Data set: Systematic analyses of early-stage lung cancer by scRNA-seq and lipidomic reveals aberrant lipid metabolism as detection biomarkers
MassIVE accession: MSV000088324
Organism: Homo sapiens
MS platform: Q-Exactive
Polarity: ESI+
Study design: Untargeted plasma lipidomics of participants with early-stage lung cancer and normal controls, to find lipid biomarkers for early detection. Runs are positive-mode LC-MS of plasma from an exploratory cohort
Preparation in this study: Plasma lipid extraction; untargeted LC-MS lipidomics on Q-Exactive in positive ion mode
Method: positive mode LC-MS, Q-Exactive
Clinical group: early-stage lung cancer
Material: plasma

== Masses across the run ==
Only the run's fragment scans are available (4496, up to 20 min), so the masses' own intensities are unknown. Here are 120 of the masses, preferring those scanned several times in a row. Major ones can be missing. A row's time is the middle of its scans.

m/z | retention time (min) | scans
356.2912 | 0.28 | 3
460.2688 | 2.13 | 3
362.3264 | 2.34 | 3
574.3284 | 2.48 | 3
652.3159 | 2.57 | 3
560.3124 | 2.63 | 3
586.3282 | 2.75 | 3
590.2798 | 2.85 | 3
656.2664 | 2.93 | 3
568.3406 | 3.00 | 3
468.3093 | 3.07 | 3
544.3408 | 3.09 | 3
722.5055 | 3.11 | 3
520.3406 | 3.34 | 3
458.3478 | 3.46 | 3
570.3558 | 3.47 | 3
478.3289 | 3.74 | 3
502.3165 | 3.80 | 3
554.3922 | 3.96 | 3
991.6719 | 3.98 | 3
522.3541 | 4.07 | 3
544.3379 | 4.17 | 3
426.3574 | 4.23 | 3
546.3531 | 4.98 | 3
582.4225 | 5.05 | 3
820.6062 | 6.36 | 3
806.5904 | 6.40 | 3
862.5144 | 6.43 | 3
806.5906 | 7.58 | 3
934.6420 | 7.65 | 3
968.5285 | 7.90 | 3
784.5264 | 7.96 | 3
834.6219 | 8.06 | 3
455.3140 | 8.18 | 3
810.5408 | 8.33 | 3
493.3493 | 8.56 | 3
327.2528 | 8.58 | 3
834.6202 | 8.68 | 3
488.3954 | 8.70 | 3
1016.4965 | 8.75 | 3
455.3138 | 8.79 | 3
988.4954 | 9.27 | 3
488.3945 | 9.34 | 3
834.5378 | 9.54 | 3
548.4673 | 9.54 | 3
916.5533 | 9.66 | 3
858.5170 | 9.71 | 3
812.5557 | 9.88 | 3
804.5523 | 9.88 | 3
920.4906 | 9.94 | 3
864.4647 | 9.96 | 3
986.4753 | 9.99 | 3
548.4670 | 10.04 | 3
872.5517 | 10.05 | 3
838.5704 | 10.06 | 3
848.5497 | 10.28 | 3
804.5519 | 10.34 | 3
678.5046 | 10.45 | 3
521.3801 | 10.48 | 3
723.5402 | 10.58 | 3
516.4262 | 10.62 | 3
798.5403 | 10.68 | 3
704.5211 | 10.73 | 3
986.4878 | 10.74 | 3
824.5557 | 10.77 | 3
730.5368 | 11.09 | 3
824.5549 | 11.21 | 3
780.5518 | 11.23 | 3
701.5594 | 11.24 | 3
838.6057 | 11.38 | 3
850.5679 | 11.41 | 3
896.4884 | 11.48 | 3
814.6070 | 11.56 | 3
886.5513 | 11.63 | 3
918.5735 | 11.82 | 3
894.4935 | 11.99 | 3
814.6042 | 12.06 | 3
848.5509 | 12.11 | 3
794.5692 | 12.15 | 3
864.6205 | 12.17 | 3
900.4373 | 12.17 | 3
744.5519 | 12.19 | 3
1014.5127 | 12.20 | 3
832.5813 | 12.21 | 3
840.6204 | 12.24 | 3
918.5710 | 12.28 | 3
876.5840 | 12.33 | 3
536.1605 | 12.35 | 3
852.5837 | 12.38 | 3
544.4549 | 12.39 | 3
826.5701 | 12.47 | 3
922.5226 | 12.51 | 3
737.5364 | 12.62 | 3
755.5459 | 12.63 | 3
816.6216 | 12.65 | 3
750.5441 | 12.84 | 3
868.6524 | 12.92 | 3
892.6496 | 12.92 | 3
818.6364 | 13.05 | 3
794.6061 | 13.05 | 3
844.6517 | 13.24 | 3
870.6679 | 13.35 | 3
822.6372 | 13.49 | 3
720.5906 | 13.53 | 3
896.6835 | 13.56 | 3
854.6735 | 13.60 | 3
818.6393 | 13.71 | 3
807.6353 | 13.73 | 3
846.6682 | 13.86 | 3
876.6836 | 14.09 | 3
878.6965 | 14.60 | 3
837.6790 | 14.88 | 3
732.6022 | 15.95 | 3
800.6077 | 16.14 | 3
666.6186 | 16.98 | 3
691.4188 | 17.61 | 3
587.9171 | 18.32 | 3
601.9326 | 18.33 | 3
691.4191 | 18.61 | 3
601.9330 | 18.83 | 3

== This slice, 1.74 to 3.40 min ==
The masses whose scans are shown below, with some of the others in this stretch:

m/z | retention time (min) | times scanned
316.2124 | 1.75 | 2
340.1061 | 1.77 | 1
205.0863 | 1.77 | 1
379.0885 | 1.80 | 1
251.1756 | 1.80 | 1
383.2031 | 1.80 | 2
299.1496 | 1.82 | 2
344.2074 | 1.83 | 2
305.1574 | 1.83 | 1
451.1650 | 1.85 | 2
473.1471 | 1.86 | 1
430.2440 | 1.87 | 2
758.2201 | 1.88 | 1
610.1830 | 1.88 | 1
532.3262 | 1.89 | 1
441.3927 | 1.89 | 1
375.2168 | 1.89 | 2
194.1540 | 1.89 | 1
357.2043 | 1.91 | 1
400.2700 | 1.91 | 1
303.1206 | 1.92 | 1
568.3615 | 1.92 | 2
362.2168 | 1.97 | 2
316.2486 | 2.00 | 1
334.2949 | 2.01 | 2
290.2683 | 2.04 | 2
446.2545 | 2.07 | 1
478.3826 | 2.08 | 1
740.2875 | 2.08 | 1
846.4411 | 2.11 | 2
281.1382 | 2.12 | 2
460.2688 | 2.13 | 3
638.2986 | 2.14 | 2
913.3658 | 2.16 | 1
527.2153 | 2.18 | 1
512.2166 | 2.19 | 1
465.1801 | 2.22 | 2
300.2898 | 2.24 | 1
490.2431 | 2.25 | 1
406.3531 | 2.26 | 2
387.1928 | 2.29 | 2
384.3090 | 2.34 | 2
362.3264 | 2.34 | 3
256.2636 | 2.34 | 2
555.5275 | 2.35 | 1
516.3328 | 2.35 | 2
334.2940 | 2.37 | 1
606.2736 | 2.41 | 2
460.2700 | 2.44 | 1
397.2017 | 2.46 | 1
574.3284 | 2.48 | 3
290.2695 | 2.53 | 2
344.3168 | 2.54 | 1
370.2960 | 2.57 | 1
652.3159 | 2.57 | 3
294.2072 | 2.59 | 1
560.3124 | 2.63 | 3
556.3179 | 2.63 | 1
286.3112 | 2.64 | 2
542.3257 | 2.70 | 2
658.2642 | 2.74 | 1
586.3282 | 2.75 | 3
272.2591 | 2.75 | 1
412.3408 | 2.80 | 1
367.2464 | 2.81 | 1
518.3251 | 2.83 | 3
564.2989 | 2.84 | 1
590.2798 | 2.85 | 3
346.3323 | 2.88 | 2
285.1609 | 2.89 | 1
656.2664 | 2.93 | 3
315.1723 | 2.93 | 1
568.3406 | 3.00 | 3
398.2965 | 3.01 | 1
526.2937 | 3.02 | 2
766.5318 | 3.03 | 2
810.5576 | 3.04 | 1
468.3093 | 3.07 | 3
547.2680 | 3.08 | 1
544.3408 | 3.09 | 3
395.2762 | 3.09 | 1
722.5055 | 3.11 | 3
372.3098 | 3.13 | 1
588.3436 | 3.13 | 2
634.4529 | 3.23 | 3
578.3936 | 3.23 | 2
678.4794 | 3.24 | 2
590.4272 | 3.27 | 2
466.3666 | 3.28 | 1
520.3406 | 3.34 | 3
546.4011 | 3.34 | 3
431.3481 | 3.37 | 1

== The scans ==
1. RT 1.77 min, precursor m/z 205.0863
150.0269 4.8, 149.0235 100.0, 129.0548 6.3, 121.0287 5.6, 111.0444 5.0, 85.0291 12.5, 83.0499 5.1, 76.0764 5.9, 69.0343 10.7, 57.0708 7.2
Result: Composition C12H13O3+; not identified further. Class: Benzene and substituted derivatives.
Peak assignments: 57.0708 = C4H9+ loss of C8H4O3 | 69.0343 = C4H5O+ loss of C8H8O2 | 83.0499 = C5H7O+ loss of C7H6O2 | 85.0291 = C4H5O2+ loss of C8H8O | 111.0444 = C6H7O2+ loss of C6H6O | 121.0287 = C7H5O2+ loss of C5H8O | 129.0548 = C6H9O3+ loss of C6H4 | 149.0235 = C8H5O3+ loss of C4H8

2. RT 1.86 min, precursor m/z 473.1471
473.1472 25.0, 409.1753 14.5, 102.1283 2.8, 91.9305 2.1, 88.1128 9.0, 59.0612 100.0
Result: Fragments with one fitting formula: 88.1128 C5H14N+, 59.0612 C2H7N2+.

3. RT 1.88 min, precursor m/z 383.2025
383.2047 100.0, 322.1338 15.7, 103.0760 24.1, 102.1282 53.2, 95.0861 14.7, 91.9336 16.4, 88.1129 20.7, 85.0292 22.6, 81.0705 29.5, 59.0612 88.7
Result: Tentative composition C18H32NaO7+. This scan alone may not settle the call.

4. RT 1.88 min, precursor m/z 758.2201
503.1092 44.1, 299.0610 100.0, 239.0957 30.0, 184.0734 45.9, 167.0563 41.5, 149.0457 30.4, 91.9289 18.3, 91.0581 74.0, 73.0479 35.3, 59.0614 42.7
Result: Likely siloxane background ion.

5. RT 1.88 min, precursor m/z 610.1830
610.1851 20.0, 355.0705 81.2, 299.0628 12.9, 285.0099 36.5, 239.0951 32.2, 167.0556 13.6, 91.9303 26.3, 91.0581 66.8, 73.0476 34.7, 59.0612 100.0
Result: Likely siloxane background ion.

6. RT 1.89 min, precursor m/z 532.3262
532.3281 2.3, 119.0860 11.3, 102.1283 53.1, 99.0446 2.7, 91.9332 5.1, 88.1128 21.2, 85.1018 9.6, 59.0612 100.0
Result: Fragments with one fitting formula: 119.0860 C9H11+, 102.1283 C6H16N+, 88.1128 C5H14N+, 85.1018 C6H13+, 59.0612 C2H7N2+.

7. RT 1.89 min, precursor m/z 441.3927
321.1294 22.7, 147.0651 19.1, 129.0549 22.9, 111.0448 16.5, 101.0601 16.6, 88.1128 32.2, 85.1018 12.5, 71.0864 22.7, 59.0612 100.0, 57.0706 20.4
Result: Ion C27H53O4+, likely [M+H]+ of C27H52O4; structure open. Much of the strong signal is not assigned to this ion.

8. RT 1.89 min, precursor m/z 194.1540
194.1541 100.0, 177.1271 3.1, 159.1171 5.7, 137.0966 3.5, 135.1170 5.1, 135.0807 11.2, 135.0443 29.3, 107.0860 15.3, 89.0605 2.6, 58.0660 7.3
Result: Ion C12H20NO+, likely [M+H]+ of C12H19NO; structure open.
Peak assignments: 58.0660 = C3H8N+ loss of C9H12O | 107.0860 = C8H11+ loss of C4H9NO | 135.0807 = C9H11O+ loss of C3H9N | 135.1170 = C10H15+ loss of C2H5NO | 137.0966 = C9H13O+ loss of C3H7N | 159.1171 = C12H15+ loss of H2O + NH3 | 177.1271 = C12H17O+ loss of NH3 | 194.1541 = precursor

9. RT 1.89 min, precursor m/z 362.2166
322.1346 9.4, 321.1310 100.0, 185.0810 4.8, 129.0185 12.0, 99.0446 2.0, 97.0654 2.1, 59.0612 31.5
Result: Tentative composition C17H32NO7+. This scan alone may not settle the call. Much of the strong signal is not assigned to this ion.

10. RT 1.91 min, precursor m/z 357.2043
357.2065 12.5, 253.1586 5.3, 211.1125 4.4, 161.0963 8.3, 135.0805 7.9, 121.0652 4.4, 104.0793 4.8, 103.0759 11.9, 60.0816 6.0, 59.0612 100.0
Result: Tentative composition C22H29O4+. This scan alone may not settle the call. Much of the strong signal is not assigned to this ion.

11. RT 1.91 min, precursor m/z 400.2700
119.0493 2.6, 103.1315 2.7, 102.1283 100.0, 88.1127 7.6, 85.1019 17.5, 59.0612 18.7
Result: Fragments with one fitting formula: 102.1283 C6H16N+, 88.1127 C5H14N+, 85.1019 C6H13+, 59.0612 C2H7N2+. Ranked ion formulas (unconfirmed): C22H34N5O2+, score 0.09.

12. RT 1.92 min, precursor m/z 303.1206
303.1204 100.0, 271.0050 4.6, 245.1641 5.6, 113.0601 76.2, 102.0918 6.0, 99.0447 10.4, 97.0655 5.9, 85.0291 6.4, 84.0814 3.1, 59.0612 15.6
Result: Fragments with one fitting formula: 85.0291 C4H5O2+, 59.0612 C2H7N2+.

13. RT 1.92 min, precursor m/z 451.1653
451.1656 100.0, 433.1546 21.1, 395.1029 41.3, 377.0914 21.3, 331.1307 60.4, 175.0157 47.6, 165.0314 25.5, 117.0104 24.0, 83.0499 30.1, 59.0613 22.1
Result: Tentative composition C19H33O8P2+.
Peak assignments: 83.0499 = C5H7O+ | 165.0314 = C5H10O4P+ | 175.0157 = C6H8O4P+ | 377.0914 = C15H23O7P2+ loss of C4H10O | 395.1029 = C15H25O8P2+ loss of C4H8 | 433.1546 = C19H31O7P2+ loss of H2O | 451.1656 = precursor

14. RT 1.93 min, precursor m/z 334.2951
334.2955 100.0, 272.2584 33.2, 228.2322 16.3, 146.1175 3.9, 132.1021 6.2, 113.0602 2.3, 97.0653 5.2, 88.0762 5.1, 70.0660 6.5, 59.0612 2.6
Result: Tentatively 2-[2-[decyl-[2-(2-hydroxyethoxy)ethyl]amino]ethoxy]ethanol, CCCCCCCCCCN(CCOCCO)CCOCCO or a related isomer (C18H39NO4, [M+H]+).
Peak assignments: 70.0660 = C4H8N+ | 88.0762 = C4H10NO+ | 97.0653 = C6H9O+ | 113.0602 = C6H9O2+ | 132.1021 = C6H14NO2+ | 146.1175 = C7H16NO2+ loss of C11H24O2 | 228.2322 = C14H30NO+ loss of C4H10O3 | 272.2584 = C16H34NO2+ loss of C2H6O2 | 334.2955 = precursor

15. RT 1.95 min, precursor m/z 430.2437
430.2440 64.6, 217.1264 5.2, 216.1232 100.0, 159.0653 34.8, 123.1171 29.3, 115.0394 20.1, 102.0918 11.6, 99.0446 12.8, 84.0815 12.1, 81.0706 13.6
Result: Likely COC(=O)CCC(=O)OCCN1C(C)(C)CC(OC(=O)CCC(=O)OC)CC1(C)C (C21H35NO8, [M+H]+). Class: Carboxylic acids and derivatives.
Candidates for C21H35NO8 [M+H]+, with the chance of each: COC(=O)CCC(=O)OCCN1C(C)(C)CC(OC(=O)CCC(=O)OC)CC1(C)C 0.78 | none of these 0.22
Peak assignments: 81.0706 = C6H9+ | 84.0815 = C5H10N+ tetrahydropyridinium (piperidine type) | 99.0446 = C5H7O2+ | 102.0918 = C5H12NO+ | 115.0394 = C5H7O3+ | 123.1171 = C9H15+ | 159.0653 = C7H11O4+ | 216.1232 = C10H18NO4+ | 430.2440 = precursor

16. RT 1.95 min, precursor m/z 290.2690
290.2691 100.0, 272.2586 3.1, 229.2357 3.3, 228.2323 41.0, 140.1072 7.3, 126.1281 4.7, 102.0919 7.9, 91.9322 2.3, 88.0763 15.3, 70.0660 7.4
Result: Tentatively 2-[decyl-[2-(2-hydroxyethoxy)ethyl]amino]ethanol, CCCCCCCCCCN(CCO)CCOCCO or a related isomer (C16H35NO3, [M+H]+). Class: Organonitrogen compounds.
Peak assignments: 70.0660 = C4H8N+ | 88.0763 = C4H10NO+ | 102.0919 = C5H12NO+ loss of C11H24O2 | 126.1281 = C8H16N+ | 140.1072 = C8H14NO+ | 228.2323 = C14H30NO+ loss of C2H6O2 | 272.2586 = C16H34NO2+ loss of H2O | 290.2691 = precursor

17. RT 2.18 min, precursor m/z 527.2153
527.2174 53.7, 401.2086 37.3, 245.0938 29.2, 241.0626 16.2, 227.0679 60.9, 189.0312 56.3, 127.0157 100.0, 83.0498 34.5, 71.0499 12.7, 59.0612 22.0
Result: Ion C22H41O10P2+, likely [M+H]+ of C22H40O10P2; structure open.
Candidates for C22H40O10P2 [M+H]+, with the chance of each: COP(=O)(OC)OCC(CO)(CO)COP(=O)(OC)Oc1ccc(C(C)(C)C)cc1C(C)(C)C (in silico) 0.13 | COP(=O)(OC)OCC(CO)(CO)COP(=O)(OC)Oc1c(C(C)(C)C)cccc1C(C)(C)C (in silico) 0.04 | none of these 0.83
Peak assignments: 71.0499 = C4H7O+ | 83.0498 = C5H7O+ | 127.0157 = C2H8O4P+ | 189.0312 = C7H10O4P+ | 227.0679 = C7H16O6P+ | 241.0626 = C11H14O4P+ | 245.0938 = C11H18O4P+ | 401.2086 = C20H34O6P+ loss of C2H7O4P | 527.2174 = precursor

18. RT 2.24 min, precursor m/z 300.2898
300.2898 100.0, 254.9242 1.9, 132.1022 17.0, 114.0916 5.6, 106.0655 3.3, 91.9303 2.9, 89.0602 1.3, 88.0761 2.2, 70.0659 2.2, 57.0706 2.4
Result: Composition C18H38NO2+; not identified further. Possibly formed in the source.
Peak assignments: 57.0706 = C4H9+ | 70.0659 = C4H8N+ | 88.0761 = C4H10NO+ | 114.0916 = C6H12NO+ loss of C12H26O | 132.1022 = C6H14NO2+ loss of C12H24 | 300.2898 = precursor

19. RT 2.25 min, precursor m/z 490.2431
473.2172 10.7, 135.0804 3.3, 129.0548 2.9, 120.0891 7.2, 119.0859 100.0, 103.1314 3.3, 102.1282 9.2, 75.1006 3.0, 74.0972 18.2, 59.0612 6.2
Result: Ion C25H33N5NaO4+; neutral C25H33N5O4, RDBE 12; structure open.
Peak assignments: 59.0612 = C2H7N2+ | 74.0972 = C4H12N+ | 102.1282 = C6H16N+ | 119.0859 = C9H11+ | 473.2172 = C25H30N4NaO4+ loss of NH3

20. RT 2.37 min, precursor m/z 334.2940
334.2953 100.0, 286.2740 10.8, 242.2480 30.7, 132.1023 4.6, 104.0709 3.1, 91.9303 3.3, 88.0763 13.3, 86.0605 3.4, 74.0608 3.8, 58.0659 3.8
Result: Ion C18H40NO4+, likely [M+H]+ of C18H39NO4; structure open. Class: Organonitrogen compounds.
Candidates for C18H39NO4 [M+H]+, with the chance of each: CCCCCCCCCCCC[N+]([O-])(CCO)CCOCCO (in silico) 0.12 | 3-[2,3-dihydroxypropyl(dodecyl)amino]propane-1,2-diol, CCCCCCCCCCCCN(CC(O)CO)CC(O)CO 0.11 | none of these 0.77
Peak assignments: 58.0659 = C3H8N+ | 74.0608 = C3H8NO+ | 86.0605 = C4H8NO+ | 88.0763 = C4H10NO+ | 104.0709 = C4H10NO2+ | 132.1023 = C6H14NO2+ | 242.2480 = C15H32NO+ loss of C3H8O3 | 286.2740 = C17H36NO2+ loss of CH4O2 | 334.2953 = precursor

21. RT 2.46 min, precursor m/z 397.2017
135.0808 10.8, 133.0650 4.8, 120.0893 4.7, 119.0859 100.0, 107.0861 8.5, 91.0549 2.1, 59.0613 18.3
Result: Composition C24H29O5+; not identified further.
Candidates for C24H30O6 [M+H-H2O]+, with the chance of each: Dimethyldibenzylidene sorbitol, Cc1ccc(C2OC3COC(c4ccc(C)c(C)c4)OC3C(C(O)CO)O2)cc1C 0.21 | Cc1ccc(C)c(C2OC3COC(c4cc(C)ccc4C)OC3C(C(O)CO)O2)c1 0.07 | none of these 0.72
Peak assignments: 107.0861 = C8H11+ | 119.0859 = C9H11+ | 133.0650 = C9H9O+ | 135.0808 = C9H11O+

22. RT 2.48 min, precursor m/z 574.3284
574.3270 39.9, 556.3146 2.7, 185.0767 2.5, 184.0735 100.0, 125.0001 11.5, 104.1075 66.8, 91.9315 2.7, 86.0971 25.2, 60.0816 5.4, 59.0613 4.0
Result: Composition C26H54ClNO8P+; not identified further. Class: Glycerophospholipids.
Candidates for C26H54ClNO8P [M]+, with the chance of each: CCCCCCCCC(O)C(Cl)CCCCCCCC(=O)OC(CO)CO[P+]([O-])(O)OCC[N+](C)(C)C 0.14 | none of these 0.86
Peak assignments: 60.0816 = C3H10N+ | 86.0971 = C5H12N+ | 104.1075 = C5H14NO+ | 574.3270 = precursor

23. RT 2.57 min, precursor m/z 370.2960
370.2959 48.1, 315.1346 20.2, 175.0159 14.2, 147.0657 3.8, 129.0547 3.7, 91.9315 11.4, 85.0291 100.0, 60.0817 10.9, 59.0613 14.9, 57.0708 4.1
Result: Composition C21H40NO4+; not identified further. Class: Fatty Acyls.
Peak assignments: 57.0708 = C4H9+ | 60.0817 = C3H10N+ | 85.0291 = C4H5O2+ | 370.2959 = precursor

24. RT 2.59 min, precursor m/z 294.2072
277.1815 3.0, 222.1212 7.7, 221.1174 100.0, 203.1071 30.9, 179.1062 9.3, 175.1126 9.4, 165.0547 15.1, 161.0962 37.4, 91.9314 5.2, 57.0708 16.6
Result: Composition C17H28NO3+; not identified further. Class: Benzene and substituted derivatives.
Peak assignments: 57.0708 = C4H9+ | 161.0962 = C11H13O+ loss of C6H15NO2 | 165.0547 = C9H9O3+ loss of C8H19N | 175.1126 = C12H15O+ loss of C5H13NO2 | 179.1062 = C11H15O2+ loss of C6H13NO | 221.1174 = C13H17O3+ loss of C4H11N

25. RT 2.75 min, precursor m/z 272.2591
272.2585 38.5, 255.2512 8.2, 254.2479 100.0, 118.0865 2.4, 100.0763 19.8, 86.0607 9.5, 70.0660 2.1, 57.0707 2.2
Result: Ion C16H34NO2+, likely [M+H]+ of C16H33NO2; structure open.
Candidates for C16H33NO2 [M+H]+, with the chance of each: CCCCCCCCCCCCN1CCOC(O)C1 (in silico) 0.11 | none of these 0.89
Peak assignments: 86.0607 = C4H8NO+ loss of C12H26O | 100.0763 = C5H10NO+ loss of C11H24O | 254.2479 = C16H32NO+ loss of H2O | 272.2585 = precursor

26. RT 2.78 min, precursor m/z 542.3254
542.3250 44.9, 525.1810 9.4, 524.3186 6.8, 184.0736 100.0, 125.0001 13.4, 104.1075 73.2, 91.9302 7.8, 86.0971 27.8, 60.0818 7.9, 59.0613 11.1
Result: LPC 20:5, C28H48NO7P, [M+H]+; lysophosphatidylcholine by its class-specific fragments.
Peak assignments: 60.0818 = C3H10N+ | 86.0971 = C5H12N+ | 104.1075 = C5H14NO+ | 125.0001 = C2H6O4P+ | 184.0736 = C5H15NO4P+ | 524.3186 = C28H47NO6P+ loss of H2O | 542.3250 = precursor

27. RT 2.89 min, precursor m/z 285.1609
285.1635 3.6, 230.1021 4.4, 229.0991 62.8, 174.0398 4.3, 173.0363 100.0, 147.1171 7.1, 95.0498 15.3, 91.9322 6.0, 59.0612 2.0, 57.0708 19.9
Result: Ion C15H26O3P+, likely [M+H]+ of C15H25O3P; structure open. Class: Benzene and substituted derivatives.
Candidates for C15H25O3P [M+H]+, with the chance of each: (2,4-ditert-butylphenoxy)-methylphosphinic acid, CC(C)(C)c1ccc(OP(C)(=O)O)c(C(C)(C)C)c1 0.32 | (2,4-ditert-butylphenyl) methyl hydrogen phosphite, COP(O)Oc1ccc(C(C)(C)C)cc1C(C)(C)C 0.18 | none of these 0.50
Peak assignments: 57.0708 = C4H9+ | 147.1171 = C11H15+ loss of C4H11O3P | 173.0363 = C7H10O3P+ loss of C8H16 | 229.0991 = C11H18O3P+ loss of C4H8 | 285.1635 = precursor

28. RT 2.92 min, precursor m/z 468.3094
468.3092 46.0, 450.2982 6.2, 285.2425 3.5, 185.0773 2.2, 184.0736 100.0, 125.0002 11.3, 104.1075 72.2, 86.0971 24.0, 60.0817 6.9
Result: Fragments are those of a lysophosphatidylcholine. Mass fits LPC 14:0, C22H46NO7P, as [M+H]+. The spectrum gives chain length, not branching or attachment site.
Peak assignments: 60.0817 = C3H10N+ | 86.0971 = C5H12N+ | 104.1075 = C5H14NO+ | 125.0002 = C2H6O4P+ | 184.0736 = C5H15NO4P+ | 450.2982 = C22H45NO6P+ loss of H2O | 468.3092 = precursor

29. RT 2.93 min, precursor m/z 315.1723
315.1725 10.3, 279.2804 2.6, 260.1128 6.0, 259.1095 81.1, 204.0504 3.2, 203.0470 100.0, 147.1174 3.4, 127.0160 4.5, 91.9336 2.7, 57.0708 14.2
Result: Ion C16H28O4P+, likely [M+H]+ of C16H27O4P; structure open. Class: Organic phosphoric acids and derivatives.
Candidates for C16H27O4P [M+H]+, with the chance of each: COP(=O)(OC)Oc1ccc(C(C)(C)C)cc1C(C)(C)C (in silico) 0.19 | none of these 0.81
Peak assignments: 57.0708 = C4H9+ | 127.0160 = C2H8O4P+ loss of C14H20 | 203.0470 = C8H12O4P+ loss of C8H16 | 259.1095 = C12H20O4P+ loss of C4H8 | 315.1725 = precursor

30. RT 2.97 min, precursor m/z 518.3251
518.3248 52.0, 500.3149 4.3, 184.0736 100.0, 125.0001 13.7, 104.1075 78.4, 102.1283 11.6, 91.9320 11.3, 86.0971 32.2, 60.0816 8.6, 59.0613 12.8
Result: lysophosphatidylcholine; LPC 18:3; C26H48NO7P; [M+H]+. Double-bond position and branching are not determined.
Peak assignments: 60.0816 = C3H10N+ | 86.0971 = C5H12N+ | 102.1283 = C6H16N+ | 104.1075 = C5H14NO+ | 125.0001 = C2H6O4P+ | 184.0736 = C5H15NO4P+ | 500.3149 = C26H47NO6P+ loss of H2O | 518.3248 = precursor

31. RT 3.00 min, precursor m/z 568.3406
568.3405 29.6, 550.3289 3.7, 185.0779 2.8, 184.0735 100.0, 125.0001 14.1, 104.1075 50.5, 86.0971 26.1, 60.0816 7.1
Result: [M+H]+ of LPC 22:6, C30H50NO7P (rule-based lipid annotation).
Peak assignments: 60.0816 = C3H10N+ | 86.0971 = C5H12N+ | 104.1075 = C5H14NO+ | 125.0001 = C2H6O4P+ | 184.0735 = C5H15NO4P+ | 568.3405 = precursor

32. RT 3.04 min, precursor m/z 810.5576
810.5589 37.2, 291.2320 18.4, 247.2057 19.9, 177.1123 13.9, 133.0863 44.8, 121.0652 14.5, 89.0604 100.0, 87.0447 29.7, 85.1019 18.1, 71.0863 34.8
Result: Ion C41H80NO14+, likely [M+NH4]+ of C41H76O14; structure open. Class: Phenol ethers.
Candidates for C41H76O14 [M+NH4]+, with the chance of each: CCCCCCCCCc1ccc(OCCOCCOCCOCCOCCOCCOCCOCCOCCOCCOCCOCCOCCO)cc1 0.46 | CCCCCCC(C)(C)c1ccc(OCCOCCOCCOCCOCCOCCOCCOCCOCCOCCOCCOCCOCCO)cc1 0.07 | CCC(C)CCC(CC)c1ccc(OCCOCCOCCOCCOCCOCCOCCOCCOCCOCCOCCOCCOCCO)cc1 0.05 | CCCCCC(C)(CC)c1ccc(OCCOCCOCCOCCOCCOCCOCCOCCOCCOCCOCCOCCOCCO)cc1 0.04 | none of these 0.38
Peak assignments: 71.0863 = C5H11+ | 85.1019 = C6H13+ | 87.0447 = C4H7O2+ | 89.0604 = C4H9O2+ | 121.0652 = C8H9O+ | 133.0863 = C6H13O3+ | 177.1123 = C8H17O4+ | 247.2057 = C17H27O+ | 291.2320 = C19H31O2+ | 810.5589 = precursor

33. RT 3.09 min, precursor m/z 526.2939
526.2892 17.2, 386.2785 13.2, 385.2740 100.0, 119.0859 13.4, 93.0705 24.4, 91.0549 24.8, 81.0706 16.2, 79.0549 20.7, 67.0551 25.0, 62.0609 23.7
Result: LPE 22:6, C27H44NO7P, [M+H]+; lysophosphatidylethanolamine by its class-specific fragments.
Peak assignments: 62.0609 = C2H8NO+ | 67.0551 = C5H7+ | 79.0549 = C6H7+ | 81.0706 = C6H9+ | 91.0549 = C7H7+ | 93.0705 = C7H9+ | 119.0859 = C9H11+ | 526.2892 = precursor

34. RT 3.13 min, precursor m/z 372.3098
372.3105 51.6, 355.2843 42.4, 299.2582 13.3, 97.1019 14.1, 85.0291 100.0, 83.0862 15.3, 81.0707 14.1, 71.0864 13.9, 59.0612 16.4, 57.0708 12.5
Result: Composition C21H42NO4+; not identified further. Class: Fatty Acyls.
Peak assignments: 57.0708 = C4H9+ | 71.0864 = C5H11+ | 81.0707 = C6H9+ | 83.0862 = C6H11+ | 85.0291 = C4H5O2+ | 97.1019 = C7H13+ | 299.2582 = C18H35O3+ loss of C3H7NO | 355.2843 = C21H39O4+ loss of NH3 | 372.3105 = precursor

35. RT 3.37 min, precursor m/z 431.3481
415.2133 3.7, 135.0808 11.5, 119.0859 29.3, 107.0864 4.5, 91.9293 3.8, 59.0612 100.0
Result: Composition C23H47N2O5+; not identified further. Another ion of the same compound would help confirm this.
Peak assignments: 59.0612 = C2H7N2+ | 107.0864 = C8H11+ | 119.0859 = C9H11+ | 135.0808 = C9H11O+

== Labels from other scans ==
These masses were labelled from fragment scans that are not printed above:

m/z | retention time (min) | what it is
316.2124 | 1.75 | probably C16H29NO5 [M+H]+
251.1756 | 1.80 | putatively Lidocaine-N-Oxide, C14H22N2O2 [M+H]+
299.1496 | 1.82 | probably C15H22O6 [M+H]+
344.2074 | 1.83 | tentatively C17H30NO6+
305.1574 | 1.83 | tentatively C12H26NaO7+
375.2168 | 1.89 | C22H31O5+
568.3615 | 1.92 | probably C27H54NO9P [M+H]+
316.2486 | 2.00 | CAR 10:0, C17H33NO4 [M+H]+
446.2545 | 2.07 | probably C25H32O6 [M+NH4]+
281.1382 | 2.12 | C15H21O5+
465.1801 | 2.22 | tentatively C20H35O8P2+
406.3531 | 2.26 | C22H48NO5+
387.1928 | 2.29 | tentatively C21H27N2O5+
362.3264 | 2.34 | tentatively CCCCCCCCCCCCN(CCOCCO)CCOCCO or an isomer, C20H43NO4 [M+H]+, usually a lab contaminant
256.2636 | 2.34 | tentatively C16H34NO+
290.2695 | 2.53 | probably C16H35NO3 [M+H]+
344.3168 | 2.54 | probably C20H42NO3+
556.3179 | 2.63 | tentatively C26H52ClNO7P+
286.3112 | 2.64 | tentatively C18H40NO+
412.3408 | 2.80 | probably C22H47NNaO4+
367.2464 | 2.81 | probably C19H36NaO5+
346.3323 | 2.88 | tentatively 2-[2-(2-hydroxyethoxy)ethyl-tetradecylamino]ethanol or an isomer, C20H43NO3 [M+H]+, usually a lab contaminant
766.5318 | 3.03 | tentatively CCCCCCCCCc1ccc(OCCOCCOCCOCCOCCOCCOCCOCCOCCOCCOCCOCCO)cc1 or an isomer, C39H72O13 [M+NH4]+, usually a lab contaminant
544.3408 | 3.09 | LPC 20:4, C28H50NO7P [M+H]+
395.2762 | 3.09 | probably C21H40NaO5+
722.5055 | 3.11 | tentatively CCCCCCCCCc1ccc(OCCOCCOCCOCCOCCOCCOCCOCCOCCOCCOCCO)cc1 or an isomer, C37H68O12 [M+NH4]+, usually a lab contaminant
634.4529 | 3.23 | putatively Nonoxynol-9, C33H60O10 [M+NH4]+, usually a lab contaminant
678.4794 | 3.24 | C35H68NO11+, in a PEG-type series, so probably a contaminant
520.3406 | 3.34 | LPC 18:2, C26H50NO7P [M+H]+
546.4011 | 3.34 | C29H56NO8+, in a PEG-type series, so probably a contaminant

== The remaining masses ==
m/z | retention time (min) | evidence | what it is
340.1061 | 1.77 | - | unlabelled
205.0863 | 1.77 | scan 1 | C12H13O3+
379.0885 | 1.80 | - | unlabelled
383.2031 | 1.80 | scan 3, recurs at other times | tentatively C18H32NaO7+ (perhaps background, or a peak's tail)
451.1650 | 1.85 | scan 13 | tentatively C19H33O8P2+
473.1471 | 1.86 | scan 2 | unlabelled
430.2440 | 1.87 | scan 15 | likely COC(=O)CCC(=O)OCCN1C(C)(C)CC(OC(=O)CCC(=O)OC)CC1(C)C, C21H35NO8 [M+H]+, usually a lab contaminant
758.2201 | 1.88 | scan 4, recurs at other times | probably a siloxane background ion (perhaps background, or a peak's tail)
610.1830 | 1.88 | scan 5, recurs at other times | probably a siloxane background ion (perhaps background, or a peak's tail)
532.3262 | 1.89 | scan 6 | unlabelled
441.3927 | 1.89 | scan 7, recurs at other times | probably C27H52O4 [M+H]+ (the spectrum may be mixed) (perhaps background, or a peak's tail)
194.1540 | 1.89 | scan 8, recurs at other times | probably C12H19NO [M+H]+ (perhaps background, or a peak's tail)
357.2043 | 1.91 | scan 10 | tentatively C22H29O4+ (the spectrum may be mixed)
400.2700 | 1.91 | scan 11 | unlabelled
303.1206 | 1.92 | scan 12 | unlabelled
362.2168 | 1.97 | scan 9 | tentatively C17H32NO7+ (the spectrum may be mixed)
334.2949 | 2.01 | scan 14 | tentatively 2-[2-[decyl-[2-(2-hydroxyethoxy)ethyl]amino]ethoxy]ethanol or an isomer, C18H39NO4 [M+H]+, usually a lab contaminant
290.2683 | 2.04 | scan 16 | tentatively 2-[decyl-[2-(2-hydroxyethoxy)ethyl]amino]ethanol or an isomer, C16H35NO3 [M+H]+, usually a lab contaminant
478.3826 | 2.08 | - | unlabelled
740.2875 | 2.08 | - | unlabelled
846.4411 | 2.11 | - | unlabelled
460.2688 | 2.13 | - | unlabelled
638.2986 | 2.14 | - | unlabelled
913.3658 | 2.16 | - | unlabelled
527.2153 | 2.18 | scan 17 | probably C22H40O10P2 [M+H]+
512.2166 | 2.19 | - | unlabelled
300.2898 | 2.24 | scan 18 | C18H38NO2+
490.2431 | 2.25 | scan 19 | C25H33N5NaO4+
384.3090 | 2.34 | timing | probably [M+Na]+ of the molecule that gives 362.3264 (tentatively CCCCCCCCCCCCN(CCOCCO)CCOCCO or an isomer), usually a lab contaminant
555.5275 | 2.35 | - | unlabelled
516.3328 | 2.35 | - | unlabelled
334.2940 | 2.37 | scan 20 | probably C18H39NO4 [M+H]+
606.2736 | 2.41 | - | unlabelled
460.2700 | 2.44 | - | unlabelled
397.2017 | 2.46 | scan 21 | C24H29O5+
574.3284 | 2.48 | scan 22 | C26H54ClNO8P+
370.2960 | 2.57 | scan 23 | C21H40NO4+
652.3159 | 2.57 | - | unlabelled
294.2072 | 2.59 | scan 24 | C17H28NO3+
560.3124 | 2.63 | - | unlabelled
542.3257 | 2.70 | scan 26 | LPC 20:5, C28H48NO7P [M+H]+
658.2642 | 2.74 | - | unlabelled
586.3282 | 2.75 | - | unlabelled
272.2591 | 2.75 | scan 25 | probably C16H33NO2 [M+H]+
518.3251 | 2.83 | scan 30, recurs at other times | LPC 18:3, C26H48NO7P [M+H]+ (perhaps background, or a peak's tail)
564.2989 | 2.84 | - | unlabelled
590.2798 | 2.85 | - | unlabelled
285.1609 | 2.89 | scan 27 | probably C15H25O3P [M+H]+
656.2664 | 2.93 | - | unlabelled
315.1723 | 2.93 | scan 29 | probably C16H27O4P [M+H]+
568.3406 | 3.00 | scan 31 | LPC 22:6, C30H50NO7P [M+H]+
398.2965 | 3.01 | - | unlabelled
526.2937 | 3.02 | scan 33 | LPE 22:6, C27H44NO7P [M+H]+
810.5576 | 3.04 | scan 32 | probably C41H76O14 [M+NH4]+, in a PEG-type series, so probably a contaminant
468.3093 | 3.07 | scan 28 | LPC 14:0, C22H46NO7P [M+H]+
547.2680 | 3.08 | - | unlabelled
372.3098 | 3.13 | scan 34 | C21H42NO4+
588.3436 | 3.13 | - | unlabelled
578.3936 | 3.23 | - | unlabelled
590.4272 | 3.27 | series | probably an ethoxylated polymer, in a series 44.026 Da apart in neutral mass
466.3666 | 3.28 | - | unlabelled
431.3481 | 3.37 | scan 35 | probably C23H47N2O5+

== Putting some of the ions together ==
- At 2.34 min, 2 masses probably come from one molecule, tentatively CCCCCCCCCCCCN(CCOCCO)CCOCCO or an isomer (C20H43NO4), usually a lab contaminant: 362.3264 [M+H]+ and 384.3090 [M+Na]+.